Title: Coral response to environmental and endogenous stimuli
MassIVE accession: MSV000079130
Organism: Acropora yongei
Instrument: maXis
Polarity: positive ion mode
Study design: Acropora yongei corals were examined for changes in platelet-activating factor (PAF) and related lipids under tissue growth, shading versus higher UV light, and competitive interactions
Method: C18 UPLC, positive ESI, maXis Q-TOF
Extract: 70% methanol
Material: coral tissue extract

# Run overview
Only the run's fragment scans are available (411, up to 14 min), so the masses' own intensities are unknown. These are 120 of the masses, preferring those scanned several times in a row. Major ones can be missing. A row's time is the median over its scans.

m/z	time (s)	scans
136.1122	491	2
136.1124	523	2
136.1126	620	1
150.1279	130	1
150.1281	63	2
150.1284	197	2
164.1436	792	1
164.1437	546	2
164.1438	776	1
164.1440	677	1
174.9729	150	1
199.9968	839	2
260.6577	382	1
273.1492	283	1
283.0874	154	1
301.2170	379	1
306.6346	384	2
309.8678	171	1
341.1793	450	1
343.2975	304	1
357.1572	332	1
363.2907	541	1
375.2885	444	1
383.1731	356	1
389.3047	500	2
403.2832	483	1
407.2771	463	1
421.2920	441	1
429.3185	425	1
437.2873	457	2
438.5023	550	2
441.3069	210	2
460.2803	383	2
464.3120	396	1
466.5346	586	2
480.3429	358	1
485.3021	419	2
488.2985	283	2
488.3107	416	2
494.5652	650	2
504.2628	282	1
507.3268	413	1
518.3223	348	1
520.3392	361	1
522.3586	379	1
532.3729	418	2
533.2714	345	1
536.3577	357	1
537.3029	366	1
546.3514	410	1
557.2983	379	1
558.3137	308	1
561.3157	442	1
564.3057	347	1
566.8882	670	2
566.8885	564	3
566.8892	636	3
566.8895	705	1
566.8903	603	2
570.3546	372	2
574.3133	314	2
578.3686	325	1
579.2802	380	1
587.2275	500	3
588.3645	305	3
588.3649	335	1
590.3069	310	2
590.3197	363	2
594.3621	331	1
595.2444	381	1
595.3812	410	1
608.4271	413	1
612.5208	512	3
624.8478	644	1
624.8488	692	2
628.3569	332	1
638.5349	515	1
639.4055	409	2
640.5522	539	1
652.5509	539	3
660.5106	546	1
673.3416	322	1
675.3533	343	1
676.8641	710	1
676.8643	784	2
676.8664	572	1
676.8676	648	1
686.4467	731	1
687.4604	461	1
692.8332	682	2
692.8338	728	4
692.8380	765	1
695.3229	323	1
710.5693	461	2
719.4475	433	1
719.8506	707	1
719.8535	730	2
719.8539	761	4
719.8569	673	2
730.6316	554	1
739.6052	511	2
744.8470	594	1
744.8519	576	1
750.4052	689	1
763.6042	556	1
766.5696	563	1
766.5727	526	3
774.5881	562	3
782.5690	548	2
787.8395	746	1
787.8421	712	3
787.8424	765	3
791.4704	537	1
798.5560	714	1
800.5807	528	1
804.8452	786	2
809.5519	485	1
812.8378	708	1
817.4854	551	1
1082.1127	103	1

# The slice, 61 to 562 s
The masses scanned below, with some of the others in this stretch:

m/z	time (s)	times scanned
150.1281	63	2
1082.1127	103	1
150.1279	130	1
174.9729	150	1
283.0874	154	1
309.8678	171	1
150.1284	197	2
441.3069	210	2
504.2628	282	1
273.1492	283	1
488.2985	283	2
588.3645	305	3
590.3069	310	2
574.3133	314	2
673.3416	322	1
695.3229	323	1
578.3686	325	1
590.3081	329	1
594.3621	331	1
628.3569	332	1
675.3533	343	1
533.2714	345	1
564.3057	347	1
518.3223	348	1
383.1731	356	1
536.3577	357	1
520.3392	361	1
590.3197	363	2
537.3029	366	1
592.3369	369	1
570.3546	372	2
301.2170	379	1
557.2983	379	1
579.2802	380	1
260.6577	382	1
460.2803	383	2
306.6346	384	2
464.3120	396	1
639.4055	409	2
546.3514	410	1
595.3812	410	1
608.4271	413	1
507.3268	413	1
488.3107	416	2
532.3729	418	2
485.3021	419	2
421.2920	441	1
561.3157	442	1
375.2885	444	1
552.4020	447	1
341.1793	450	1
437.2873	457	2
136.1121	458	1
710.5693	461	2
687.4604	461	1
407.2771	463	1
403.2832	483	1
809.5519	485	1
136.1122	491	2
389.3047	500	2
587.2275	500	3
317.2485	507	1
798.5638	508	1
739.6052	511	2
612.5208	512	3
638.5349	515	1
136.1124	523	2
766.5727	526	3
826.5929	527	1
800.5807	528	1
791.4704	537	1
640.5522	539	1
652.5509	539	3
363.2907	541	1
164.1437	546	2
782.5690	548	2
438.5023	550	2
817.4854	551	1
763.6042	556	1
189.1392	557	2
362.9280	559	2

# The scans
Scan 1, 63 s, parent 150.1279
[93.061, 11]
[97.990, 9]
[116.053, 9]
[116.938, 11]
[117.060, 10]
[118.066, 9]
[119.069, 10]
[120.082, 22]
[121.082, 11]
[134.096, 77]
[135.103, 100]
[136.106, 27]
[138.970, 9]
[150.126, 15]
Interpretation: Ion formula C10H16N+; adduct and structure open. (p = 0.98). Class: Pyridines and derivatives. A better scan would help confirm this.
Peak formulas, by exact mass: 150.126 = precursor; 134.096 = C9H12N+ (CH4 lost); 120.082 = C8H10N+ (C2H6 lost)

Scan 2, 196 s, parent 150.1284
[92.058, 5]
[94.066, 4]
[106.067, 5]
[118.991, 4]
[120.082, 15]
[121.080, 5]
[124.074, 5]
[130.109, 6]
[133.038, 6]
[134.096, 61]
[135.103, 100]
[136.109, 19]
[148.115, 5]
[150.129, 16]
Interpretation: Ion formula C10H16N+; adduct and structure open. A better scan would help confirm this. (p = 0.96).
Peak formulas, by exact mass: 150.129 = precursor; 134.096 = C9H12N+ (CH4 lost); 120.082 = C8H10N+ (C2H6 lost); 94.066 = C6H8N+ (C4H8 lost)

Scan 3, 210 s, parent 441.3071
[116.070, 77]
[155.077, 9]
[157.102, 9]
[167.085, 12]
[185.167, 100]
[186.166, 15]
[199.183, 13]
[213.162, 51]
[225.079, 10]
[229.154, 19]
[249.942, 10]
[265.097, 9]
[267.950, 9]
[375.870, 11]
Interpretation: C22H41N4O5+; most likely C22H40N4O5 as [M+H]+. No structure assigned. A better scan would help confirm this. (p = 0.87).
Peak formulas, by exact mass: 229.154 = C11H21N2O3+; 185.167 = C10H21N2O+; 167.085 = C13H11+; 157.102 = C12H13+; 116.070 = C5H10NO2+

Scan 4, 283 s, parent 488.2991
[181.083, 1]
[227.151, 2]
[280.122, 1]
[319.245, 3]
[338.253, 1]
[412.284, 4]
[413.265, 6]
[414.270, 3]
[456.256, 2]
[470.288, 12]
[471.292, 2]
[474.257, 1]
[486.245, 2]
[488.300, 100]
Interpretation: [M+Na]+ of C26H43NO6; a weak lead is glycocholic acid, CC(CCC(=O)NCC(=O)O)C1CCC2C3C(O)CC4CC(O)CCC4(C)C3CC(O)C12C or something close to it. (p = 0.57).
Peak formulas, by exact mass: 488.300 = precursor; 470.288 = C26H41NNaO5+ (H2O lost); 413.265 = C24H38NaO4+ (C2H5NO2 lost); 338.253 = C16H36NO6+; 181.083 = C8H14NaO3+

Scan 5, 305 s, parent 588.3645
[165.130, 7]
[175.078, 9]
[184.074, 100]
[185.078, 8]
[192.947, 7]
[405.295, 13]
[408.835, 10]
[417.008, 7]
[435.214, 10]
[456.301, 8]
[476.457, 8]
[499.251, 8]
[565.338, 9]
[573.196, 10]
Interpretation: A weak lead: PC 22:3, C30H54NO8P, [M+H]+. (p = 0.64).
Peak formulas, by exact mass: 435.214 = C20H36O8P+

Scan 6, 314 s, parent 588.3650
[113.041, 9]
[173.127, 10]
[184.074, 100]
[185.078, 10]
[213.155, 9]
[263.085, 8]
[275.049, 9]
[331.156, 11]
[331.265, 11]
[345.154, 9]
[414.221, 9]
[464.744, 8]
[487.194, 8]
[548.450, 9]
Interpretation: A weak lead: PC 22:3, C30H54NO8P, [M+H]+. (p = 0.57).
Peak formulas, by exact mass: 414.221 = C17H37NO8P+; 331.265 = C22H35O2+

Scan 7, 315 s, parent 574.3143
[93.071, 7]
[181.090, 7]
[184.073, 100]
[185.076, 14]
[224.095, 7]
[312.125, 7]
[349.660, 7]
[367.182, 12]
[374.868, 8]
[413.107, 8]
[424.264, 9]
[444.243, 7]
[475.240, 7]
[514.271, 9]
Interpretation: Tentative composition C28H49NO9P+. A better scan would help confirm this. (p = 0.77).
Ranked candidates for C28H50NO10P [M+H-H2O]+: 2-(prostaglandin H2)-glycero-3-phosphocholine, CCCCCC(O)C=CC1C2CC(OO2)C1CC=CCCCC(=O)OC(CO)COP(=O)([O-])OCC[N+](C)(C)C (0.13); 2-(prostaglandin E2)-glycero-3-phosphocholine, CCCCCC(O)C=CC1C(O)CC(=O)C1CC=CCCCC(=O)OC(CO)COP(=O)([O-])OCC[N+](C)(C)C (0.13); not listed (0.74)
Peak formulas, by exact mass: 475.240 = C23H40O8P+ (C5H9NO lost); 424.264 = C23H39NO4P+; 312.125 = C18H18NO4+; 184.073 = C5H15NO4P+; 93.071 = C7H9+

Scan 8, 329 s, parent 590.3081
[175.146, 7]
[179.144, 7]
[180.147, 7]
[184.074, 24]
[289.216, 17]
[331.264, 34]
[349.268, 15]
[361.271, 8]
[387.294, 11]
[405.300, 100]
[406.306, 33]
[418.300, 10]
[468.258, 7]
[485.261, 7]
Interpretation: Likely the lipid PS 22:3 (C28H48NO10P, [M+H]+). (p = 0.74).
Peak formulas, by exact mass: 405.300 = C25H41O4+; 387.294 = C25H39O3+; 361.271 = C23H37O3+; 331.264 = C22H35O2+; 289.216 = C19H29O2+; 179.144 = C12H19O+; 175.146 = C13H19+

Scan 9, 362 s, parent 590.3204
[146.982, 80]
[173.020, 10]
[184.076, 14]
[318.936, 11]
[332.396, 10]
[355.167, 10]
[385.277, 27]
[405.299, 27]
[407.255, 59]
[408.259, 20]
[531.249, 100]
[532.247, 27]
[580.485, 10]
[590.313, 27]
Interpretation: A weak lead: LPC 22:6, C30H50NO7P, [M+Na]+. (p = 0.57).
Peak formulas, by exact mass: 532.247 = C26H40NNaO7P+ (C4H10 lost); 531.249 = C27H41NaO7P+ (C3H9N lost); 184.076 = C12H10NO+

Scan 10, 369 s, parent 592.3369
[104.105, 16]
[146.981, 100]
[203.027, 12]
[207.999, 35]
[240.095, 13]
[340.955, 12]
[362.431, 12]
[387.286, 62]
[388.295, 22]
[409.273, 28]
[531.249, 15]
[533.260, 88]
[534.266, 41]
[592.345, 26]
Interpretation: A weak lead: LPC 22:5, C30H52NO7P, [M+Na]+. (p = 0.57).
Peak formulas, by exact mass: 533.260 = C27H43NaO7P+ (C3H9N lost); 146.981 = C2H5NaO4P+; 104.105 = C5H14NO+

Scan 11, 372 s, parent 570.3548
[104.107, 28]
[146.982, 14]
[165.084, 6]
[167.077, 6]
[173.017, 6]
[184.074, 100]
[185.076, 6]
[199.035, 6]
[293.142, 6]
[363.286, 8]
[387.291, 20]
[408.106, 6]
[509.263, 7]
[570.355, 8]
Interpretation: Elutes with scan 10, and the two masses fit one molecule, C30H52NO7P, as [M+Na]+ there and [M+H]+ here. The ion is then C30H53NO7P+.
Peak formulas, by exact mass: 570.355 = precursor; 387.291 = C25H39O3+; 363.286 = C23H39O3+; 199.035 = C5H12O6P+; 104.107 = C5H14NO+

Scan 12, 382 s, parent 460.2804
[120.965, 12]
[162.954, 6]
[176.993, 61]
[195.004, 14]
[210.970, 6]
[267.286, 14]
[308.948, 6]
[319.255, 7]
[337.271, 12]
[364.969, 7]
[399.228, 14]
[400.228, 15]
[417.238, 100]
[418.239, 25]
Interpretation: A weak lead: LPE O-16:1, C21H44NO6P, [M+Na]+. (p = 0.57).
Peak formulas, by exact mass: 417.238 = C19H39NaO6P+ (C2H5N lost); 399.228 = C19H37NaO5P+ (C2H7NO lost); 337.271 = C19H38NaO3+

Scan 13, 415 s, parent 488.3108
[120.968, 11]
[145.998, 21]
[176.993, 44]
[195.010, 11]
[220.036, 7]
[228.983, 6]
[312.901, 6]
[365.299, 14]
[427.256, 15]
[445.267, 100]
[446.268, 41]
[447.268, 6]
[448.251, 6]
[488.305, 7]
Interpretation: A weak lead: LPE O-18:1, C23H48NO6P, [M+Na]+. (p = 0.55).
Peak formulas, by exact mass: 488.305 = precursor; 445.267 = C21H43NaO6P+ (C2H5N lost); 427.256 = C21H41NaO5P+ (C2H7NO lost); 365.299 = C21H42NaO3+; 145.998 = C2H6NNaO3P+; 120.968 = C2H2O4P+

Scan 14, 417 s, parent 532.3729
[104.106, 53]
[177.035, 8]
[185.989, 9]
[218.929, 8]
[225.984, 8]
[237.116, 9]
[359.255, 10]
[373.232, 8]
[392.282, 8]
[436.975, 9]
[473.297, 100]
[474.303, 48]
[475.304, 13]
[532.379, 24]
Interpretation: A weak lead: LPC O-18:0, C26H56NO6P, [M+Na]+. (p = 0.65).
Peak formulas, by exact mass: 532.379 = precursor; 473.297 = C23H47NaO6P+ (C3H9N lost); 104.106 = C5H14NO+

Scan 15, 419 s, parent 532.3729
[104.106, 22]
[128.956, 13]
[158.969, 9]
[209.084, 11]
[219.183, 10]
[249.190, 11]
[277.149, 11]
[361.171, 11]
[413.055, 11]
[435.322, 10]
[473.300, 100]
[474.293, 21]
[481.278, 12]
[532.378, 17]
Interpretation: Tentative composition C26H56NNaO6P+. (p = 0.76). Class: Glycerophospholipids.
Peak formulas, by exact mass: 532.378 = precursor; 474.293 = C22H46NNaO6P+ (C4H10 lost); 473.300 = C23H47NaO6P+ (C3H9N lost); 435.322 = C23H48O5P+ (C3H8NNaO lost); 361.171 = C15H31NaO6P+; 104.106 = C5H14NO+

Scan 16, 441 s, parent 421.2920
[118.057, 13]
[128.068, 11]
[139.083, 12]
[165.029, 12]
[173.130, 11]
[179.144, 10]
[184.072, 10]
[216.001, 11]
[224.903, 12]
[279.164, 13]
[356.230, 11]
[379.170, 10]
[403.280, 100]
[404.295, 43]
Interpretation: Tentative composition C25H41O5+. A better scan would help confirm this. (p = 0.73).
Peak formulas, by exact mass: 403.280 = C25H39O4+ (H2O lost); 179.144 = C12H19O+

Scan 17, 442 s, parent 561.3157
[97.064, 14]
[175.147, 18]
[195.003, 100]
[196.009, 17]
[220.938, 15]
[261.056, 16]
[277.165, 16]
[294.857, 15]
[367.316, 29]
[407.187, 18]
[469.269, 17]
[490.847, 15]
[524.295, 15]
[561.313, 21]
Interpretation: Tentative composition C26H51NaO9P+.
Peak formulas, by exact mass: 561.313 = precursor; 407.187 = C18H32O8P+; 277.165 = C13H25O6+

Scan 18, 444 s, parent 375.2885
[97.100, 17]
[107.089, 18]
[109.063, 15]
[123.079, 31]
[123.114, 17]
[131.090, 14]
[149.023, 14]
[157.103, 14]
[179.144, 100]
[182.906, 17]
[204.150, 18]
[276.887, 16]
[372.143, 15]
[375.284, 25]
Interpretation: Tentative composition C24H39O3+. (p = 0.59).
Ranked candidates for C24H38O3 [M+H]+: CC1(C)C2CCC1(C)C1OC(OC3CC4C5CCC(C)(C4O3)C5(C)C)CC21 (0.18); not listed (0.82)
Peak formulas, by exact mass: 179.144 = C12H19O+; 149.023 = C8H5O3+; 123.079 = C8H11O+; 97.100 = C7H13+

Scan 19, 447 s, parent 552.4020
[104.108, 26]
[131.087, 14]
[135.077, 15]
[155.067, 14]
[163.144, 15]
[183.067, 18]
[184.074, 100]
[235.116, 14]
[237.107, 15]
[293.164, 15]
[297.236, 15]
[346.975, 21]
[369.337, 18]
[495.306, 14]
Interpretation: Tentative composition C28H59NO7P+.

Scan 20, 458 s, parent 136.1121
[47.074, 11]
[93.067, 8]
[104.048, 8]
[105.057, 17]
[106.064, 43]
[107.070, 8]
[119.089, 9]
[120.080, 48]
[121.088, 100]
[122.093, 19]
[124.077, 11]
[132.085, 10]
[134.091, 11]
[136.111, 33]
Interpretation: Tentative composition C9H14N+. A better scan would help confirm this. (p = 0.87).
Peak formulas, by exact mass: 136.111 = precursor; 120.080 = C8H10N+ (CH4 lost); 106.064 = C7H8N+ (C2H6 lost)

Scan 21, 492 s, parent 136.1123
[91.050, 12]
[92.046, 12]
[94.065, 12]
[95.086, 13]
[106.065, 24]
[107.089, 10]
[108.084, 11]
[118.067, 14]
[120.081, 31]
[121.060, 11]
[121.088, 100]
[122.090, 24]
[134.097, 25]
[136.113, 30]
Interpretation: Tentative composition C9H14N+. A better scan would help confirm this. (p = 0.89).
Peak formulas, by exact mass: 136.113 = precursor; 120.081 = C8H10N+ (CH4 lost); 106.065 = C7H8N+ (C2H6 lost); 95.086 = C7H11+ (C2H3N lost); 94.065 = C6H8N+ (C3H6 lost)

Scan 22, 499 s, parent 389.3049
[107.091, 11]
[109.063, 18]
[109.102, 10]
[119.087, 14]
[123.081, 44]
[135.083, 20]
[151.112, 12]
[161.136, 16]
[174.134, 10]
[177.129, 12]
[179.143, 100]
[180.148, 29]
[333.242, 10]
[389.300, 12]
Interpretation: Tentative composition C25H41O3+. (p = 0.57).
Peak formulas, by exact mass: 389.300 = precursor; 333.242 = C21H33O3+ (C4H8 lost); 179.143 = C12H19O+; 177.129 = C12H17O+; 151.112 = C10H15O+; 123.081 = C8H11O+; 119.087 = C9H11+; 109.102 = C8H13+; 109.063 = C7H9O+

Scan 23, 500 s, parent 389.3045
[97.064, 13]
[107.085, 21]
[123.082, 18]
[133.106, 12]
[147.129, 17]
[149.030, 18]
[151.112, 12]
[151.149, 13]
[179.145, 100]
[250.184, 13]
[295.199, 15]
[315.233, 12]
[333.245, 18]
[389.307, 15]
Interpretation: Tentative composition C25H41O3+. (p = 0.58).
Peak formulas, by exact mass: 389.307 = precursor; 333.245 = C21H33O3+ (C4H8 lost); 315.233 = C21H31O2+ (C4H10O lost); 179.145 = C12H19O+; 151.149 = C11H19+; 151.112 = C10H15O+; 123.082 = C8H11O+; 107.085 = C8H11+; 97.064 = C6H9O+

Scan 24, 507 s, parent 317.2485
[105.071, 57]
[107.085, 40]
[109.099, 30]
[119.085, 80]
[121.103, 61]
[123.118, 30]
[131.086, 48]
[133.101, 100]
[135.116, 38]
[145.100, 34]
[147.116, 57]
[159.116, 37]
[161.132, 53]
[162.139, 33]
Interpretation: Tentative composition C21H33O2+. (p = 0.80).
Peak formulas, by exact mass: 161.132 = C12H17+; 159.116 = C12H15+; 147.116 = C11H15+; 145.100 = C11H13+; 135.116 = C10H15+; 133.101 = C10H13+; 131.086 = C10H11+; 123.118 = C9H15+; 119.085 = C9H11+; 109.099 = C8H13+; 107.085 = C8H11+; 105.071 = C8H9+

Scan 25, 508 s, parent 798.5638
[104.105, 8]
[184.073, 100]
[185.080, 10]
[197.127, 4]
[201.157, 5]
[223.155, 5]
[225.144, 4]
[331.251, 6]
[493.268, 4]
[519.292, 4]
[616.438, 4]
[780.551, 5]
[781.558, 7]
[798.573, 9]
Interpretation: Likely the lipid PC 36:4;O (C44H80NO9P, [M+H]+). (p = 0.74).
Peak formulas, by exact mass: 798.573 = precursor; 780.551 = C44H79NO8P+ (H2O lost); 223.155 = C10H23O5+; 185.080 = C9H13O4+; 184.073 = C5H15NO4P+; 104.105 = C5H14NO+

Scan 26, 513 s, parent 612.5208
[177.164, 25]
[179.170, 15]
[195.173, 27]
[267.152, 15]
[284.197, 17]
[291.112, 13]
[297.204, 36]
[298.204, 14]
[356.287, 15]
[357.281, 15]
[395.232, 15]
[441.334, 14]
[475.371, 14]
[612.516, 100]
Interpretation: Tentative composition C36H70NO6+.

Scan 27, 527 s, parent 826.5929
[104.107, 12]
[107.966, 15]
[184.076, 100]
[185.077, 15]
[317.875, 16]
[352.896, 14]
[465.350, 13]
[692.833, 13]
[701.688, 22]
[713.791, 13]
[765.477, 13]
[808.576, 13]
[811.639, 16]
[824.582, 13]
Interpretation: Likely the lipid PC 38:4;O (C46H84NO9P, [M+H]+).

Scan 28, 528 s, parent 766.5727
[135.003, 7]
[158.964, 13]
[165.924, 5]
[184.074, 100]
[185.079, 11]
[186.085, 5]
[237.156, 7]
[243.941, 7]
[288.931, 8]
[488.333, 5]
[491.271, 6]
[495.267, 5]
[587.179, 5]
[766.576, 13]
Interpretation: Tentative composition C44H81NO7P+. (p = 0.78) Class: Glycerophospholipids.

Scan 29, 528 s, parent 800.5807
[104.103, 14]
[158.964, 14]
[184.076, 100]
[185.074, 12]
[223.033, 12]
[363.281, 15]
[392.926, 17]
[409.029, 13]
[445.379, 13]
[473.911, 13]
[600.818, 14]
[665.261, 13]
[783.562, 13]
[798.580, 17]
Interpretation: A weak lead: PC 36:3;O, C44H82NO9P, [M+H]+. (p = 0.54).
Peak formulas, by exact mass: 783.562 = C44H80O9P+ (NH3 lost); 445.379 = C26H54O3P+; 184.076 = C12H10NO+

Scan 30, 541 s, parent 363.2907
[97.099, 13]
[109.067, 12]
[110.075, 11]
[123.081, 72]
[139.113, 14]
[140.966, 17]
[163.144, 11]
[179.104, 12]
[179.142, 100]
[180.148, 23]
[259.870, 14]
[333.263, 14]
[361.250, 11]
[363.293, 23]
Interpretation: Tentative composition C23H39O3+. A better scan would help confirm this. (p = 0.75).
Peak formulas, by exact mass: 363.293 = precursor; 179.142 = C12H19O+; 139.113 = C9H15O+; 123.081 = C8H11O+; 109.067 = C7H9O+; 97.099 = C7H13+

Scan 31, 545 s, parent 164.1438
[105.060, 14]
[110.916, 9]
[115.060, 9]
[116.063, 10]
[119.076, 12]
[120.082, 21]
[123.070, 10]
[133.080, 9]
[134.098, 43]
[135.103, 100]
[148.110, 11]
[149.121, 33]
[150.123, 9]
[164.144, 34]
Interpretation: C11H18N+; most likely C11H17N as [M+H]+. No structure assigned. A better scan would help confirm this. (p = 0.91).
Peak formulas, by exact mass: 164.144 = precursor; 134.098 = C9H12N+ (C2H6 lost); 120.082 = C8H10N+ (C3H8 lost)

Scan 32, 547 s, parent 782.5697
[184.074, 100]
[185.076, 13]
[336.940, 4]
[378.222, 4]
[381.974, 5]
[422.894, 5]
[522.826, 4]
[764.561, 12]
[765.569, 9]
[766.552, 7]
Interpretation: Likely the lipid PC 36:4 (C44H80NO8P, [M+H]+). (p = 0.74).
Peak formulas, by exact mass: 764.561 = C44H79NO7P+ (H2O lost)

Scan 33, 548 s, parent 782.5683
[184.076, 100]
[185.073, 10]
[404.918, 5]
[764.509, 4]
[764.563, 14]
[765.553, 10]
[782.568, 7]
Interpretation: C44H81NO8P+; most likely C44H80NO8P as [M+H]+. No structure assigned. (p = 0.90). Class: Glycerophospholipids.
Peak formulas, by exact mass: 782.568 = precursor; 764.563 = C44H79NO7P+ (H2O lost); 184.076 = C12H10NO+

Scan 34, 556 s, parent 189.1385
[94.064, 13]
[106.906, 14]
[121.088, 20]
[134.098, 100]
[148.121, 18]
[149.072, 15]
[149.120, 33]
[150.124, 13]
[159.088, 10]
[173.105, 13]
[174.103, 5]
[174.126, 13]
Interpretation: Tentative composition C12H17N2+. (p = 0.77).
Peak formulas, by exact mass: 173.105 = C11H13N2+ (CH4 lost); 134.098 = C9H12N+ (C3H5N lost); 94.064 = C6H8N+ (C6H9N lost)

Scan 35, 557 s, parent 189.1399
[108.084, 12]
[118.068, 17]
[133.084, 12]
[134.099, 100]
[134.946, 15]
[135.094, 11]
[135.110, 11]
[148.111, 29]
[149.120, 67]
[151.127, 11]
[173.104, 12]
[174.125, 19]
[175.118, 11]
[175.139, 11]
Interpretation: Tentative composition C12H17N2+. A better scan would help confirm this. Much of the strong signal is not assigned to this ion.

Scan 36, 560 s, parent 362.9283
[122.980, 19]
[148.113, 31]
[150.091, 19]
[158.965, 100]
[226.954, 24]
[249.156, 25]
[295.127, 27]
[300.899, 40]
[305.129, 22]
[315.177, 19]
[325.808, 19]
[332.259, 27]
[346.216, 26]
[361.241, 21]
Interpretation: Likely salt cluster ion. A better scan would help confirm this. (p = 0.74)

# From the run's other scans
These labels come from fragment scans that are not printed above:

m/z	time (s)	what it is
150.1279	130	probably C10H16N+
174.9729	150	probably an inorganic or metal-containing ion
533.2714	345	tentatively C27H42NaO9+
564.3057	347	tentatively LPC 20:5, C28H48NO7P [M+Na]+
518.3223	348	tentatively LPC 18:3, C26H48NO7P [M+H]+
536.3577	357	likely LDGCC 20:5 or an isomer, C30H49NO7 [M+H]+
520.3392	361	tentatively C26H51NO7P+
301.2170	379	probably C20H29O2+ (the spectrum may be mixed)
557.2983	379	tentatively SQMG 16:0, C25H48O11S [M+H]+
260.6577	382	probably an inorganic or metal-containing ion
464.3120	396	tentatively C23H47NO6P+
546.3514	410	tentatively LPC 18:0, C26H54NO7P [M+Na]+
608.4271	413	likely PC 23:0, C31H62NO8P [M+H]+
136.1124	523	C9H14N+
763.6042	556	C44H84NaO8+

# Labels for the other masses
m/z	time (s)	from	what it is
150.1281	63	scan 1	probably C10H16N+
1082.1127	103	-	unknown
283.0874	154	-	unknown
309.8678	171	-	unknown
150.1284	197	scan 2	probably C10H16N+
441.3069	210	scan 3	probably C22H40N4O5 [M+H]+
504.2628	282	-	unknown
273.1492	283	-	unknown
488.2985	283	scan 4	tentatively glycocholic acid or an isomer, C26H43NO6 [M+Na]+
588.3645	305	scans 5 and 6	tentatively PC 22:3, C30H54NO8P [M+H]+
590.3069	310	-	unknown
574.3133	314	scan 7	tentatively C28H49NO9P+
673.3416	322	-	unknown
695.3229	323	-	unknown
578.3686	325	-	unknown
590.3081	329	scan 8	likely PS 22:3, C28H48NO10P [M+H]+
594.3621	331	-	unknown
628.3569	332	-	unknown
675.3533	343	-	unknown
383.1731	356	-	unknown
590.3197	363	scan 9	tentatively LPC 22:6, C30H50NO7P [M+Na]+
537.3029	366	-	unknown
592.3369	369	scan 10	tentatively LPC 22:5, C30H52NO7P [M+Na]+
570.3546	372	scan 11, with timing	probably [M+H]+ of the molecule that gives 592.3369 (tentatively LPC 22:5)
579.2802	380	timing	probably [M+Na]+ of the molecule that gives 557.2983 (tentatively SQMG 16:0)
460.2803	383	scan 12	tentatively LPE O-16:1, C21H44NO6P [M+Na]+
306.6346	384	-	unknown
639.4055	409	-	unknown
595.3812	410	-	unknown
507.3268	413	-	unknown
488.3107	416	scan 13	tentatively LPE O-18:1, C23H48NO6P [M+Na]+
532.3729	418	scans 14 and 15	tentatively LPC O-18:0, C26H56NO6P [M+Na]+
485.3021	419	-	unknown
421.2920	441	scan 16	tentatively C25H41O5+
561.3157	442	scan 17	tentatively C26H51NaO9P+
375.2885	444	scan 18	tentatively C24H39O3+
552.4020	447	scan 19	tentatively C28H59NO7P+
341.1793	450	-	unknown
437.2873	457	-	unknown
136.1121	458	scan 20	tentatively C9H14N+
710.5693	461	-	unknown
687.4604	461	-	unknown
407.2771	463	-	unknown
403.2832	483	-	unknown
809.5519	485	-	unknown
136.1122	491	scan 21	tentatively C9H14N+
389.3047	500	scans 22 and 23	tentatively C25H41O3+
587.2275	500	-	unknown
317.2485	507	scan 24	tentatively C21H33O2+
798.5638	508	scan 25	likely PC 36:4;O, C44H80NO9P [M+H]+
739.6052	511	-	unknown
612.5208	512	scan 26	tentatively C36H70NO6+
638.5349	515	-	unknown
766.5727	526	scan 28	tentatively C44H81NO7P+
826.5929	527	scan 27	likely PC 38:4;O, C46H84NO9P [M+H]+
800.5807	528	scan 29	tentatively PC 36:3;O, C44H82NO9P [M+H]+
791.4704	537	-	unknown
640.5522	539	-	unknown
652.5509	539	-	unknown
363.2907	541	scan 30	tentatively C23H39O3+
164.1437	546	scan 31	probably C11H17N [M+H]+
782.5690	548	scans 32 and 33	likely PC 36:4, C44H80NO8P [M+H]+
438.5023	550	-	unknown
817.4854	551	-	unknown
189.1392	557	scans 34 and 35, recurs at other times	tentatively C12H17N2+ (perhaps background, or a peak's tail)
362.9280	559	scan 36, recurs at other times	probably a salt cluster ion (perhaps background, or a peak's tail)

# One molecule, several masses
- At 369 s, 2 masses probably come from one molecule, tentatively LPC 22:5 (C30H52NO7P): 592.3369 [M+Na]+ and 570.3546 [M+H]+.
- At 379 s, 2 masses probably come from one molecule, tentatively SQMG 16:0 (C25H48O11S): 557.2983 [M+H]+ and 579.2802 [M+Na]+.